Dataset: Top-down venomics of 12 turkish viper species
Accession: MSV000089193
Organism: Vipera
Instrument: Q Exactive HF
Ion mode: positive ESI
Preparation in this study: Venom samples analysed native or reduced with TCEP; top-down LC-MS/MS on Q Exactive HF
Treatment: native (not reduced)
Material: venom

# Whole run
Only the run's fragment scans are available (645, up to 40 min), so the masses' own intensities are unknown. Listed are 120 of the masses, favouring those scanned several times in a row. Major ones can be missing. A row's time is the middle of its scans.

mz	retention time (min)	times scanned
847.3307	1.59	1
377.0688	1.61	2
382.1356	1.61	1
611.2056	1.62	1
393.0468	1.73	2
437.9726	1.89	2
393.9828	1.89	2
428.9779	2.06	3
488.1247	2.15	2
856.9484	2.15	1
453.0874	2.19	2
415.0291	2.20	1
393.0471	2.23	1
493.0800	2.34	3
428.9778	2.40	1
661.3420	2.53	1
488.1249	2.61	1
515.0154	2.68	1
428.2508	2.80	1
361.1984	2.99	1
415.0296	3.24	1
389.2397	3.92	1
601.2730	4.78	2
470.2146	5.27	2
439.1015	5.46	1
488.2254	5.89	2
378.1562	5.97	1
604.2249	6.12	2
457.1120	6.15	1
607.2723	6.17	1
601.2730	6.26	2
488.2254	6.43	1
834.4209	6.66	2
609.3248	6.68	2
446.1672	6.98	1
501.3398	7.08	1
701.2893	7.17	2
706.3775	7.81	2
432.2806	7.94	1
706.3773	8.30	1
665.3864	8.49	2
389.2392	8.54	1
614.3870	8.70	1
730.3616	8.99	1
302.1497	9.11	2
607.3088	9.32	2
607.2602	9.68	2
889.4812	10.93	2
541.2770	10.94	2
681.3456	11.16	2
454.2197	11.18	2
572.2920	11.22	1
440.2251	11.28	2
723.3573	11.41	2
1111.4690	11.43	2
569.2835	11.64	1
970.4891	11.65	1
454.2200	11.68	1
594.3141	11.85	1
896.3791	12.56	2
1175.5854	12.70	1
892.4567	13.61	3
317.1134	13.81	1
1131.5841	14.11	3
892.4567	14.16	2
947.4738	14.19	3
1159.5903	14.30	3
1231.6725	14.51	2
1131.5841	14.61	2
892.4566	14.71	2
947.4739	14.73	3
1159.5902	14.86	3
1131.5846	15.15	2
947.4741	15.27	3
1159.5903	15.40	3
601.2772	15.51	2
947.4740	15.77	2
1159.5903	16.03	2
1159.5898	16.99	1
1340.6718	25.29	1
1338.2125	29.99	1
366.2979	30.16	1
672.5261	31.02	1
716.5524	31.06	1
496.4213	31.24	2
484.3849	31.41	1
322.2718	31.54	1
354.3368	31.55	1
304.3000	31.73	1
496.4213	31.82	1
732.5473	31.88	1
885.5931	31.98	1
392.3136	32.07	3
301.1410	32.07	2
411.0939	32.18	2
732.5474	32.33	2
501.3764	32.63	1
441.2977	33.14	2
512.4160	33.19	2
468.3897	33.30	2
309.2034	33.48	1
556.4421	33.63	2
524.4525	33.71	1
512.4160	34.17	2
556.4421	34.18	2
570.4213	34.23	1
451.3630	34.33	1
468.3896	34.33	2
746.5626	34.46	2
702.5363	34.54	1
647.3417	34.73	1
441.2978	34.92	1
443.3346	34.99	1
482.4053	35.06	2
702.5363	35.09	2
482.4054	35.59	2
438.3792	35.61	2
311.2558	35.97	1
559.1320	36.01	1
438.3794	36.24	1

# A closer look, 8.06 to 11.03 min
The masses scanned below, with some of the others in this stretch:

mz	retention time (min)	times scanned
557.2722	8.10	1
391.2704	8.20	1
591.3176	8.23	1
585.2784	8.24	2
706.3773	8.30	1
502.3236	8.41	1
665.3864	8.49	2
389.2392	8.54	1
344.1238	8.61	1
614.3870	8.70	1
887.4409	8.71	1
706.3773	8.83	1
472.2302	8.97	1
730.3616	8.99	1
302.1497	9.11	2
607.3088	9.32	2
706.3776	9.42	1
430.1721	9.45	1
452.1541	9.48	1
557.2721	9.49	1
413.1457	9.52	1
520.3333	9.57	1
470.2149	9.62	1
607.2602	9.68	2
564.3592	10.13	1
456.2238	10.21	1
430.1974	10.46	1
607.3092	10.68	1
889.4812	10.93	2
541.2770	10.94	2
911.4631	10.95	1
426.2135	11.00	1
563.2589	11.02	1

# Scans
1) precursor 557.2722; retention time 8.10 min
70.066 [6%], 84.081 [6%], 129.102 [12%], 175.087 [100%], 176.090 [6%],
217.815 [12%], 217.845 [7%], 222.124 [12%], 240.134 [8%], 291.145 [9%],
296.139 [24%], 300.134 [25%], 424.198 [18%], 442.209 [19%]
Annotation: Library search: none. Candidate ion formulas, none certain: C27H37N6O7+ 0.09. Small ions: 129.102 C6H13N2O+, 84.081 C5H10N+.

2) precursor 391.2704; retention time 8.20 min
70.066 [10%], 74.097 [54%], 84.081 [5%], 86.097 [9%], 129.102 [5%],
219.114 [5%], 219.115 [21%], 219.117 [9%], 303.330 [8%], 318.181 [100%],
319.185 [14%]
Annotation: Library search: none. No confident formula. Small ions: 129.102 C6H13N2O+, 86.097 C5H12N+.

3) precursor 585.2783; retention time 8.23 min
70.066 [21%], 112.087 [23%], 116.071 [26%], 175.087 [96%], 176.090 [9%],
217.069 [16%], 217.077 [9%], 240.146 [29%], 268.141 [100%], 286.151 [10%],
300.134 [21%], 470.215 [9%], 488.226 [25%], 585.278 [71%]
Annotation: Ion C27H37N8O7+, likely [M+H]+ of C27H36N8O7; structure open. Likely class: Polypeptides.
Candidates for C27H36N8O7 [M+H]+, with the chance of each:
- N=C(N)NCCCC(NC(=O)C1CCC(=O)N1)C(=O)NC(Cc1c[nH]c2ccc(O)cc12)C(=O)N1CCCC1C(=O)O (in silico) (0.21)
- other (0.79)
Peak assignments:
- m/z 70.066 C4H8N+
- m/z 112.087 C5H10N3+
- m/z 116.071 C5H10NO2+
- m/z 175.087 C10H11N2O+
- m/z 240.146 C10H18N5O2+
- m/z 268.141 C11H18N5O3+
- m/z 286.151 C11H20N5O4+
- m/z 300.134 C16H18N3O3+
- m/z 470.215 C22H28N7O5+ (C5H9NO2 lost)
- m/z 488.226 C22H30N7O6+ (C5H7NO lost)
- m/z 585.278 C27H37N8O7+ (precursor)

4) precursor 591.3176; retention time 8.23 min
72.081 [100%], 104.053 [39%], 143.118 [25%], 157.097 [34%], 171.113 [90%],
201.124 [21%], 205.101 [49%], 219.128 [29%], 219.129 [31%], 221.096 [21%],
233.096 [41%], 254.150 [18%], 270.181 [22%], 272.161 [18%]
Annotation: Ion C25H47N6O8S+, likely [M+H]+ of C25H46N6O8S; structure open. Likely class: Carboxylic acids and derivatives.
Peak assignments:
- m/z 72.081 C4H10N+
- m/z 104.053 C4H10NS+
- m/z 143.118 C7H15N2O+
- m/z 157.097 C7H13N2O2+
- m/z 171.113 C8H15N2O2+
- m/z 201.124 C9H17N2O3+
- m/z 219.128 C8H19N4OS+
- m/z 254.150 C12H20N3O3+
- m/z 270.181 C13H24N3O3+
- m/z 272.161 C12H22N3O4+

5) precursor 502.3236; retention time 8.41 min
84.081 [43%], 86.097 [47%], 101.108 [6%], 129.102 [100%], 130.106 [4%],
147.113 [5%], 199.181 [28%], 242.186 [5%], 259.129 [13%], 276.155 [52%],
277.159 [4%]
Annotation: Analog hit: isoleucylisoleucyllysine | CCC(C)C(N)C(=O)NC(C(=O)NC(CCCCN)C(=O)O)C(C)CC | [M+H]+ | delta +129.0426 | +C5H7NO3. So [M+H]+ of C23H43N5O7. The scaffold is a hypothesis.
Peak assignments:
- m/z 84.081 C5H10N+
- m/z 86.097 C5H12N+
- m/z 101.108 C5H13N2+
- m/z 129.102 C6H13N2O+
- m/z 147.113 C6H15N2O2+
- m/z 199.181 C11H23N2O+
- m/z 242.186 C12H24N3O2+
- m/z 259.129 C11H19N2O5+
- m/z 276.155 C11H22N3O5+

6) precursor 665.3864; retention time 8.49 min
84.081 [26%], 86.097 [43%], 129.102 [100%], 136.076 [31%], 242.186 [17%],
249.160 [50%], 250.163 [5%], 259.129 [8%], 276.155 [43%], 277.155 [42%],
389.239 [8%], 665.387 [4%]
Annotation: Ion C32H53N6O9+, likely [M+H]+ of C32H52N6O9; structure open.
Peak assignments:
- m/z 84.081 C5H10N+
- m/z 86.097 C5H12N+
- m/z 129.102 C6H13N2O+
- m/z 136.076 C8H10NO+
- m/z 242.186 C12H24N3O2+
- m/z 249.160 C14H21N2O2+
- m/z 259.129 C11H19N2O5+
- m/z 276.155 C11H22N3O5+
- m/z 277.155 C15H21N2O3+
- m/z 389.239 C17H33N4O6+
- m/z 665.387 C32H53N6O9+ (precursor)

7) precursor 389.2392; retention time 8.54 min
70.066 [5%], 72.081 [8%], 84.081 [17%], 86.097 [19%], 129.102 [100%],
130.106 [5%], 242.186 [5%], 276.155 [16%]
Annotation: Ion C17H33N4O6+, likely [M+H]+ of C17H32N4O6; structure open.
Candidates for C17H32N4O6 [M+H]+, with the chance of each:
- Lys-Glu-Ile, CCC(C)C(NC(=O)C(CCC(=O)O)NC(=O)C(N)CCCCN)C(=O)O (0.08)
- Lys-Glu-Leu, CC(C)CC(NC(=O)C(CCC(=O)O)NC(=O)C(N)CCCCN)C(=O)O (0.08)
- other (0.84)
Peak assignments:
- m/z 70.066 C4H8N+
- m/z 72.081 C4H10N+
- m/z 84.081 C5H10N+
- m/z 86.097 C5H12N+
- m/z 129.102 C6H13N2O+
- m/z 242.186 C12H24N3O2+ (C5H9NO4 lost)
- m/z 276.155 C11H22N3O5+ (C6H11NO lost)

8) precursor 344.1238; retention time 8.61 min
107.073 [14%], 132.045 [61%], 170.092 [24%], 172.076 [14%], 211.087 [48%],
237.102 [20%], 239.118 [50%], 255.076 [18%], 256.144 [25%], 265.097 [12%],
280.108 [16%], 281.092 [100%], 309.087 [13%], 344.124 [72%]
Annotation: Composition C17H18N3O5+; not identified further.
Peak assignments:
- m/z 107.073 C7H9N+•
- m/z 132.045 C8H6NO+
- m/z 170.092 C7H12N3O2+ (C10H6O3 lost)
- m/z 172.076 C11H10NO+ (C6H8N2O4 lost)
- m/z 211.087 C13H11N2O+ (C4H7NO4 lost)
- m/z 237.102 C15H13N2O+ (C2H5NO4 lost)
- m/z 239.118 C15H15N2O+ (C2H3NO4 lost)
- m/z 255.076 C14H11N2O3+ (C3H7NO2 lost)
- m/z 256.144 C15H18N3O+ (C2O4 lost)
- m/z 265.097 C16H13N2O2+ (CH5NO3 lost)
- m/z 280.108 C16H14N3O2+ (CH2O2 + H2O lost)
- m/z 281.092 C16H13N2O3+ (CH5NO2 lost)
- m/z 309.087 C17H13N2O4+ (H2O + NH3 lost)
- m/z 344.124 C17H18N3O5+ (precursor)

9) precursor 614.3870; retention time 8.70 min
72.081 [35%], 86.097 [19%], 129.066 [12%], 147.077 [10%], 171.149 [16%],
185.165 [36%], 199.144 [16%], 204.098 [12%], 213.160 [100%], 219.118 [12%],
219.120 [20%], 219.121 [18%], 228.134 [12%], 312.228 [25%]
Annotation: Ion C28H52N7O8+, likely [M+H]+ of C28H51N7O8; structure open. Likely class: Polypeptides.
Peak assignments:
- m/z 72.081 C4H10N+
- m/z 86.097 C5H12N+
- m/z 129.066 C5H9N2O2+
- m/z 147.077 C5H11N2O3+
- m/z 171.149 C9H19N2O+
- m/z 185.165 C10H21N2O+
- m/z 199.144 C10H19N2O2+
- m/z 204.098 C7H14N3O4+
- m/z 213.160 C11H21N2O2+
- m/z 219.120 C6H15N6O3+
- m/z 228.134 C10H18N3O3+
- m/z 312.228 C16H30N3O3+

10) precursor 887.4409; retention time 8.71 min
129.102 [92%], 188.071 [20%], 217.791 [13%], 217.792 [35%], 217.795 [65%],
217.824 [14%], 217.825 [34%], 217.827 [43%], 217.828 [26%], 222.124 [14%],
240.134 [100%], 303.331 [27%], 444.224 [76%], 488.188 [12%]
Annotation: Composition C44H59N10O10+; not identified further. A better scan would help confirm this.
Peak assignments:
- m/z 129.102 C6H13N2O+
- m/z 188.071 C11H10NO2+
- m/z 222.124 C11H16N3O2+
- m/z 240.134 C11H18N3O3+

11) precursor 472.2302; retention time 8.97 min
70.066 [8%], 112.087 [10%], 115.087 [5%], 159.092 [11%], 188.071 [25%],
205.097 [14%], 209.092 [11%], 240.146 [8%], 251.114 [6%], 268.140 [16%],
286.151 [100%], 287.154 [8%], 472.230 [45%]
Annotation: Ion C22H30N7O5+, likely [M+H]+ of C22H29N7O5; structure open. Likely class: Carboxylic acids and derivatives.
Peak assignments:
- m/z 70.066 C4H8N+
- m/z 112.087 C5H10N3+
- m/z 115.087 C5H11N2O+
- m/z 159.092 C10H11N2+
- m/z 188.071 C11H10NO2+
- m/z 205.097 C11H13N2O2+
- m/z 209.092 C10H13N2O3+
- m/z 240.146 C10H18N5O2+
- m/z 251.114 C11H15N4O3+
- m/z 268.140 C11H18N5O3+
- m/z 286.151 C11H20N5O4+ (C11H10N2O lost)
- m/z 472.230 C22H30N7O5+ (precursor)

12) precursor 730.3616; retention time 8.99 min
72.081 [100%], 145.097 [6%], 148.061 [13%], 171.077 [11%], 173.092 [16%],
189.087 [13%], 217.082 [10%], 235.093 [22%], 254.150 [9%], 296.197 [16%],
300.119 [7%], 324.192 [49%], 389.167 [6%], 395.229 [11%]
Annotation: Ion C31H52N7O13+, likely [M+H]+ of C31H51N7O13; structure open.
Peak assignments:
- m/z 72.081 C4H10N+
- m/z 145.097 C6H13N2O2+
- m/z 148.061 C5H10NO4+
- m/z 171.077 C7H11N2O3+
- m/z 173.092 C7H13N2O3+
- m/z 189.087 C7H13N2O4+
- m/z 217.082 C8H13N2O5+
- m/z 235.093 C8H15N2O6+
- m/z 254.150 C12H20N3O3+
- m/z 296.197 C15H26N3O3+
- m/z 300.119 C12H18N3O6+
- m/z 324.192 C16H26N3O4+

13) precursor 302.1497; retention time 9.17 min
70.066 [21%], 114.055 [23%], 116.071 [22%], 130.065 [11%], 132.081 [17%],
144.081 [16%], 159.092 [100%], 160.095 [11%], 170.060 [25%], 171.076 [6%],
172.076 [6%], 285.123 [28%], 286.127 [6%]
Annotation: C16H19N3O3, [M+H]+: trp-pro or an isomer (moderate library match). C(=O)(C(N)Cc1c[nH]c2ccccc12)N1CCCC1C(=O)O. Compound class: Organic acids and derivatives / Carboxylic acids and derivatives.
Peak assignments:
- m/z 132.081 C9H10N+ (C7H10N2O3 lost)
- m/z 144.081 C10H10N+ (C6H10N2O3 lost)
- m/z 159.092 C10H11N2+ (C6H9NO3 lost)
- m/z 170.060 C11H8NO+ (C5H12N2O2 lost)
- m/z 285.123 C16H17N2O3+ (NH3 lost)

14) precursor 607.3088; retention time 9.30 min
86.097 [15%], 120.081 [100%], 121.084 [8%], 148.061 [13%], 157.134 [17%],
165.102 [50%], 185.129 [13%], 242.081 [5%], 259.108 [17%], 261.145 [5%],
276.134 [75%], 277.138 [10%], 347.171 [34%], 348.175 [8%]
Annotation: Ion C28H43N6O9+, likely [M+H]+ of C28H42N6O9; structure open. Likely class: Carboxylic acids and derivatives.
Peak assignments:
- m/z 86.097 C5H12N+
- m/z 120.081 C8H10N+
- m/z 148.061 C5H10NO4+
- m/z 157.134 C8H17N2O+
- m/z 165.102 C9H13N2O+
- m/z 185.129 C9H17N2O2+
- m/z 242.081 C14H12NO3+
- m/z 259.108 C14H15N2O3+
- m/z 261.145 C11H21N2O5+
- m/z 276.134 C14H18N3O3+

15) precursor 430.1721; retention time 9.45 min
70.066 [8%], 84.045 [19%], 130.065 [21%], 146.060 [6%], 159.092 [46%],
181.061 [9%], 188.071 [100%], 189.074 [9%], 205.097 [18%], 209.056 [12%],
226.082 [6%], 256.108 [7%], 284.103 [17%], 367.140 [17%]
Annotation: [M+H]+ of C20H23N5O6; a weak lead is NC(=O)CC(NC(=O)C1CCC(=O)N1)C(=O)NC(Cc1c[nH]c2ccccc12)C(=O)O or something close to it.
Candidates, with the chance of each:
- NC(=O)CC(NC(=O)C1CCC(=O)N1)C(=O)NC(Cc1c[nH]c2ccccc12)C(=O)O as [M+H]+ (0.32)
- NC(=O)CC(NC(=O)C(N)CCC(=O)O)C(=O)NC(Cc1c[nH]c2ccccc12)C(=O)O as [M+H-H2O]+ (0.11)
- NC(=O)CC(NC(=O)C1NCCC1=O)C(=O)NC(Cc1c[nH]c2ccccc12)C(=O)O as [M+H]+ (0.04)
- other (0.53)
Peak assignments:
- m/z 70.066 C4H8N+
- m/z 84.045 C4H6NO+
- m/z 130.065 C9H8N+
- m/z 146.060 C9H8NO+
- m/z 159.092 C10H11N2+
- m/z 181.061 C8H9N2O3+
- m/z 188.071 C11H10NO2+
- m/z 205.097 C11H13N2O2+
- m/z 209.056 C9H9N2O4+
- m/z 226.082 C9H12N3O4+
- m/z 256.108 C14H14N3O2+ (C6H10N2O4 lost)
- m/z 284.103 C15H14N3O3+ (C5H10N2O3 lost)
- m/z 367.140 C19H19N4O4+ (CH5NO2 lost)

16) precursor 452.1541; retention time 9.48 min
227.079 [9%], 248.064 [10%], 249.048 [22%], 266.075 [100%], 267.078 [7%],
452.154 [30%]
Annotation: Comes out with scan 15, and together they fit one molecule, C20H23N5O6, as [M+H]+ there and [M+Na]+ here. [M+Na]+ of C20H23N5O6; a weak lead is NC(=O)CC(NC(=O)C1CCC(=O)N1)C(=O)NC(Cc1c[nH]c2ccccc12)C(=O)O or something close to it. Likely class: Carboxylic acids and derivatives.
Peak assignments:
- m/z 227.079 C11H12N2NaO2+
- m/z 248.064 C9H11N3NaO4+
- m/z 249.048 C9H10N2NaO5+
- m/z 266.075 C9H13N3NaO5+ (C11H10N2O lost)
- m/z 452.154 C20H23N5NaO6+ (precursor)

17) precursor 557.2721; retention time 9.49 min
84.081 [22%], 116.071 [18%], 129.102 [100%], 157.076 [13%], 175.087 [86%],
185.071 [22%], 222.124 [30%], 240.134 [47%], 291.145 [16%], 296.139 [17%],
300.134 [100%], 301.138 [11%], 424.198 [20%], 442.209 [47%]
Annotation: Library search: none. Candidate ion formulas, none certain: C27H37N6O7+ 0.42. Small ions: 157.076 C10H9N2+, 129.102 C6H13N2O+, 116.071 C5H10NO2+, 84.081 C5H10N+.

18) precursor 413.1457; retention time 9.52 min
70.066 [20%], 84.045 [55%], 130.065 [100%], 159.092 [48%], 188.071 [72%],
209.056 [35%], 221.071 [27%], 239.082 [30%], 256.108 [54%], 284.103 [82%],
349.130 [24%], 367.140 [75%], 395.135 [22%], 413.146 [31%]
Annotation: Appears at about the same time as scan 15, and together they fit one molecule, C20H23N5O6, as [M+H]+ there and [M+H-NH3]+ here. So this ion is probably C20H21N4O6+.
Peak assignments:
- m/z 70.066 C4H8N+
- m/z 84.045 C4H6NO+
- m/z 130.065 C9H8N+
- m/z 159.092 C10H11N2+
- m/z 188.071 C11H10NO2+
- m/z 209.056 C9H9N2O4+
- m/z 221.071 C14H9N2O+ (C6H12N2O5 lost)
- m/z 239.082 C14H11N2O2+ (C6H10N2O4 lost)
- m/z 256.108 C14H14N3O2+ (C6H7NO4 lost)
- m/z 284.103 C15H14N3O3+ (C5H7NO3 lost)
- m/z 349.130 C19H17N4O3+ (CH2O2 + H2O lost)
- m/z 367.140 C19H19N4O4+ (CH2O2 lost)
- m/z 395.135 C20H19N4O5+ (H2O lost)
- m/z 413.146 C20H21N4O6+ (precursor)

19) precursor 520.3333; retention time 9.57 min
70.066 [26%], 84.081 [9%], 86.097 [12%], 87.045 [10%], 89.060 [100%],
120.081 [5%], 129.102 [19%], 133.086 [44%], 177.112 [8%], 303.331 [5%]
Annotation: Composition C22H50NO12+; not identified further. Likely class: Organooxygen compounds.
Peak assignments:
- m/z 87.045 C4H7O2+
- m/z 89.060 C4H9O2+
- m/z 133.086 C6H13O3+
- m/z 177.112 C8H17O4+

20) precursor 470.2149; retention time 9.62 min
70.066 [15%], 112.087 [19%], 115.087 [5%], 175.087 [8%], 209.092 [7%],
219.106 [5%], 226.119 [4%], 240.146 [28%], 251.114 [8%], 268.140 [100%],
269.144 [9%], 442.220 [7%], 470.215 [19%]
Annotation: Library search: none. No confident formula. Small ions: 115.087 C5H11N2O+, 112.087 C5H10N3+.

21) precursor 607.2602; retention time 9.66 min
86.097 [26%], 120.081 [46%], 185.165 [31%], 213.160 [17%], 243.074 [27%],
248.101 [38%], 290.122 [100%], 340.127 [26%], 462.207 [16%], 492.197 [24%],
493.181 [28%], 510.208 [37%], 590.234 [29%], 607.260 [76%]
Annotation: Ion C27H36N8NaO7+, likely [M+Na]+ of C27H36N8O7; structure open. Likely class: Polypeptides. This ion alone may not settle the call.
Peak assignments:
- m/z 86.097 C5H12N+
- m/z 120.081 C8H10N+
- m/z 185.165 C10H21N2O+
- m/z 213.160 C11H21N2O2+
- m/z 248.101 C10H15N3NaO3+
- m/z 290.122 C11H17N5NaO3+
- m/z 340.127 C16H19N3NaO4+
- m/z 462.207 C18H29N7NaO6+ (C9H7NO lost)
- m/z 492.197 C22H27N7NaO5+ (C5H9NO2 lost)
- m/z 493.181 C22H26N6NaO6+ (C5H10N2O lost)
- m/z 510.208 C22H29N7NaO6+ (C5H7NO lost)
- m/z 590.234 C27H33N7NaO7+ (NH3 lost)
- m/z 607.260 C27H36N8NaO7+ (precursor)

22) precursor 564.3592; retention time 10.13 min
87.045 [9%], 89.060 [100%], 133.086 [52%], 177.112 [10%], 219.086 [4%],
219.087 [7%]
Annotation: Level 3: C24H50O13 | [M+NH4]+ | dodecaethylene glycol or isomer | OCCOCCOCCOCCOCCOCCOCCOCCOCCOCCOCCOCCO.
Peak assignments:
- m/z 87.045 C4H7O2+
- m/z 89.060 C4H9O2+
- m/z 133.086 C6H13O3+
- m/z 177.112 C8H17O4+

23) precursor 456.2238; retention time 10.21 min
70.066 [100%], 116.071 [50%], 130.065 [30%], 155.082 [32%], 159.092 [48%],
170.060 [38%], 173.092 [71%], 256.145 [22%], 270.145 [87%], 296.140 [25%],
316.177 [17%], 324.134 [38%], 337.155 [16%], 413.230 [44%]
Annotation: Ion C23H30N5O5+, likely [M+H]+ of C23H29N5O5; structure open. Likely class: Polypeptides.
Candidates for C23H29N5O5 [M+H]+, with the chance of each:
- NC(Cc1c[nH]c2ccccc12)C(=O)N1CCCC1C(=O)NCC(=O)N1CCCC1C(=O)O (in silico) (0.16)
- other (0.84)
Peak assignments:
- m/z 70.066 C4H8N+
- m/z 116.071 C5H10NO2+
- m/z 130.065 C9H8N+
- m/z 155.082 C7H11N2O2+
- m/z 159.092 C10H11N2+
- m/z 170.060 C11H8NO+
- m/z 173.092 C7H13N2O3+
- m/z 256.145 C15H18N3O+
- m/z 270.145 C12H20N3O4+ (C11H10N2O lost)
- m/z 296.140 C17H18N3O2+ (C6H12N2O3 lost)
- m/z 316.177 C16H22N5O2+ (C7H8O3 lost)
- m/z 324.134 C18H18N3O3+ (C5H12N2O2 lost)
- m/z 337.155 C20H21N2O3+ (C3H9N3O2 lost)

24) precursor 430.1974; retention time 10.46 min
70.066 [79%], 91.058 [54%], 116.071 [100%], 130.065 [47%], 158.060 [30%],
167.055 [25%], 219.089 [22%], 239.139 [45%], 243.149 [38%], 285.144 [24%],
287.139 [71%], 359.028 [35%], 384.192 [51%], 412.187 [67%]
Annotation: Ion C22H28N3O6+, likely [M+H]+ of C22H27N3O6; structure open.
Peak assignments:
- m/z 70.066 C4H8N+
- m/z 116.071 C5H10NO2+
- m/z 130.065 C9H8N+
- m/z 158.060 C10H8NO+
- m/z 167.055 C5H11O6+
- m/z 219.089 C12H13NO3+•
- m/z 239.139 C12H19N2O3+ (C10H9NO3 lost)
- m/z 243.149 C15H19N2O+ (C7H9NO5 lost)
- m/z 285.144 C13H21N2O5+ (C9H7NO lost)
- m/z 287.139 C16H19N2O3+ (C6H9NO3 lost)
- m/z 384.192 C21H26N3O4+ (CH2O2 lost)
- m/z 412.187 C22H26N3O5+ (H2O lost)

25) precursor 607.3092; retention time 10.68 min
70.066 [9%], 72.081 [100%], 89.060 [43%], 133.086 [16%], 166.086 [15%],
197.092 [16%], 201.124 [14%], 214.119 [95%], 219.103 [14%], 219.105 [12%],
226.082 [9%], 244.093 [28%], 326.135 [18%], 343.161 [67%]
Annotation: Ion C28H43N6O9+, likely [M+H]+ of C28H42N6O9; structure open.
Candidates for C28H42N6O9 [M+H]+, with the chance of each:
- CC(C)C(N)C(=O)NC(CC(N)=O)C(=O)NC(CCC(=O)O)C(=O)NC(C(=O)NC(Cc1ccccc1)C(=O)O)C(C)C (in silico) (0.12)
- other (0.88)
Peak assignments:
- m/z 70.066 C4H8N+
- m/z 72.081 C4H10N+
- m/z 89.060 C4H9O2+
- m/z 133.086 C6H13O3+
- m/z 166.086 C9H12NO2+
- m/z 197.092 C9H13N2O3+
- m/z 201.124 C9H17N2O3+
- m/z 214.119 C9H16N3O3+
- m/z 219.103 C13H15O3+
- m/z 219.105 C16H13N+•
- m/z 226.082 C9H12N3O4+
- m/z 244.093 C9H14N3O5+
- m/z 326.135 C14H20N3O6+
- m/z 343.161 C14H23N4O6+

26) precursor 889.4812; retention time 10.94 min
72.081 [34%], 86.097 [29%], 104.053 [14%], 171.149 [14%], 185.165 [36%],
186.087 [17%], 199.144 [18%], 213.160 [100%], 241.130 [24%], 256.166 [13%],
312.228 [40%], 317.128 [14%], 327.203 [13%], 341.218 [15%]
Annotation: Ion C38H69N10O12S+, likely [M+H]+ of C38H68N10O12S; structure open.
Peak assignments:
- m/z 72.081 C4H10N+
- m/z 86.097 C5H12N+
- m/z 104.053 C4H10NS+
- m/z 171.149 C9H19N2O+
- m/z 185.165 C10H21N2O+
- m/z 186.087 C7H12N3O3+
- m/z 199.144 C10H19N2O2+
- m/z 213.160 C11H21N2O2+
- m/z 312.228 C16H30N3O3+

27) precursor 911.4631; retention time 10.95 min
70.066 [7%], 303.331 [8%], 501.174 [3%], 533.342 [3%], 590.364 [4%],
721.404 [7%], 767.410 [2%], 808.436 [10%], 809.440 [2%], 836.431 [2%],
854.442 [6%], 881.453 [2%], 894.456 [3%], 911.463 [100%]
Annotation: Comes out with scan 26, and together they fit one molecule, C38H68N10O12S, as [M+H]+ there and [M+Na]+ here. The ion is then C38H68N10NaO12S+.
Peak assignments:
- m/z 70.066 C4H8N+
- m/z 836.431 C36H63N9NaO10S+ (C2H5NO2 lost)
- m/z 854.442 C36H65N9NaO11S+ (C2H3NO lost)
- m/z 881.453 C37H66N10NaO11S+ (CH2O lost)
- m/z 911.463 C38H68N10NaO12S+ (precursor)

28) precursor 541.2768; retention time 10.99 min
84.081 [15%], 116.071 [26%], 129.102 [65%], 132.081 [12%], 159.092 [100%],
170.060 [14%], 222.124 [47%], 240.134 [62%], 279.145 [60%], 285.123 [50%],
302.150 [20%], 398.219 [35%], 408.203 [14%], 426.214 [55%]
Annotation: Ion C27H37N6O6+, likely [M+H]+ of C27H36N6O6; structure open.
Peak assignments:
- m/z 84.081 C5H10N+
- m/z 116.071 C5H10NO2+
- m/z 129.102 C6H13N2O+
- m/z 132.081 C9H10N+
- m/z 159.092 C10H11N2+
- m/z 170.060 C11H8NO+
- m/z 222.124 C11H16N3O2+
- m/z 240.134 C11H18N3O3+
- m/z 279.145 C13H19N4O3+
- m/z 285.123 C16H17N2O3+
- m/z 302.150 C16H20N3O3+
- m/z 398.219 C21H28N5O3+ (C6H9NO3 lost)
- m/z 408.203 C22H26N5O3+ (C5H11NO3 lost)
- m/z 426.214 C22H28N5O4+ (C5H9NO2 lost)

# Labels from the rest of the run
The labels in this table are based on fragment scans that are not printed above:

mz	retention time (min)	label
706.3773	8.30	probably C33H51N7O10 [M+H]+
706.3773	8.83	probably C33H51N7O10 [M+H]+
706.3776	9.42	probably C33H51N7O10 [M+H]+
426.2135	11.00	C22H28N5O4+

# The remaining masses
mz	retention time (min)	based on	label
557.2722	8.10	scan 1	unknown
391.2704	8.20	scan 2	unknown
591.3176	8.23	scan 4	probably C25H46N6O8S [M+H]+
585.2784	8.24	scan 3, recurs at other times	probably C27H36N8O7 [M+H]+ (perhaps background, or a peak's tail)
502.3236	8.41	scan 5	probably C23H43N5O7 [M+H]+
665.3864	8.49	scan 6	probably C32H52N6O9 [M+H]+
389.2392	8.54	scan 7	probably C17H32N4O6 [M+H]+
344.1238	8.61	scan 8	C17H18N3O5+
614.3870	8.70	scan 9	probably C28H51N7O8 [M+H]+
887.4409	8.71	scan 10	probably C44H59N10O10+
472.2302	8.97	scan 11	probably C22H29N7O5 [M+H]+
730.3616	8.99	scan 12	probably C31H51N7O13 [M+H]+
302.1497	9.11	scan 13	tentatively trp-pro or an isomer, C16H19N3O3 [M+H]+
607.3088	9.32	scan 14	probably C28H42N6O9 [M+H]+
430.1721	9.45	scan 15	tentatively NC(=O)CC(NC(=O)C1CCC(=O)N1)C(=O)NC(Cc1c[nH]c2ccccc12)C(=O)O or an isomer, C20H23N5O6 [M+H]+
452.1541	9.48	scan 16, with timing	probably [M+Na]+ of the molecule that gives 430.1721 (C20H23N5O6)
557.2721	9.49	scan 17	unknown
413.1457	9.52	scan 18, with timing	probably [M+H-NH3]+ of the molecule that gives 430.1721 (C20H23N5O6)
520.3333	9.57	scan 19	C22H50NO12+
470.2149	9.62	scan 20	unknown
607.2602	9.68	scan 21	probably C27H36N8O7 [M+Na]+
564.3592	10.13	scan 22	tentatively dodecaethylene glycol or an isomer, C24H50O13 [M+NH4]+, usually a lab contaminant
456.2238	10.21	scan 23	probably C23H29N5O5 [M+H]+
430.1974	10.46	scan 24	probably C22H27N3O6 [M+H]+
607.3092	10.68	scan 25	probably C28H42N6O9 [M+H]+
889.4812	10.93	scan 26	probably C38H68N10O12S [M+H]+
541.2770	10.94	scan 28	probably C27H36N6O6 [M+H]+
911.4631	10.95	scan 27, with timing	probably [M+Na]+ of the molecule that gives 889.4812 (C38H68N10O12S)
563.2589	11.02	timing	probably [M+Na]+ of the molecule that gives 541.2770 (C27H36N6O6)

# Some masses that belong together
- At 9.45 min, 3 masses probably come from one molecule, tentatively NC(=O)CC(NC(=O)C1CCC(=O)N1)C(=O)NC(Cc1c[nH]c2ccccc12)C(=O)O or an isomer (C20H23N5O6): 430.1721 [M+H]+, 452.1541 [M+Na]+ and 413.1457 [M+H-NH3]+.
- At 10.93 min, 2 masses probably come from one molecule, C38H68N10O12S: 889.4812 [M+H]+ and 911.4631 [M+Na]+.
- At 10.94 min, 2 masses probably come from one molecule, C27H36N6O6: 541.2770 [M+H]+ and 563.2589 [M+Na]+.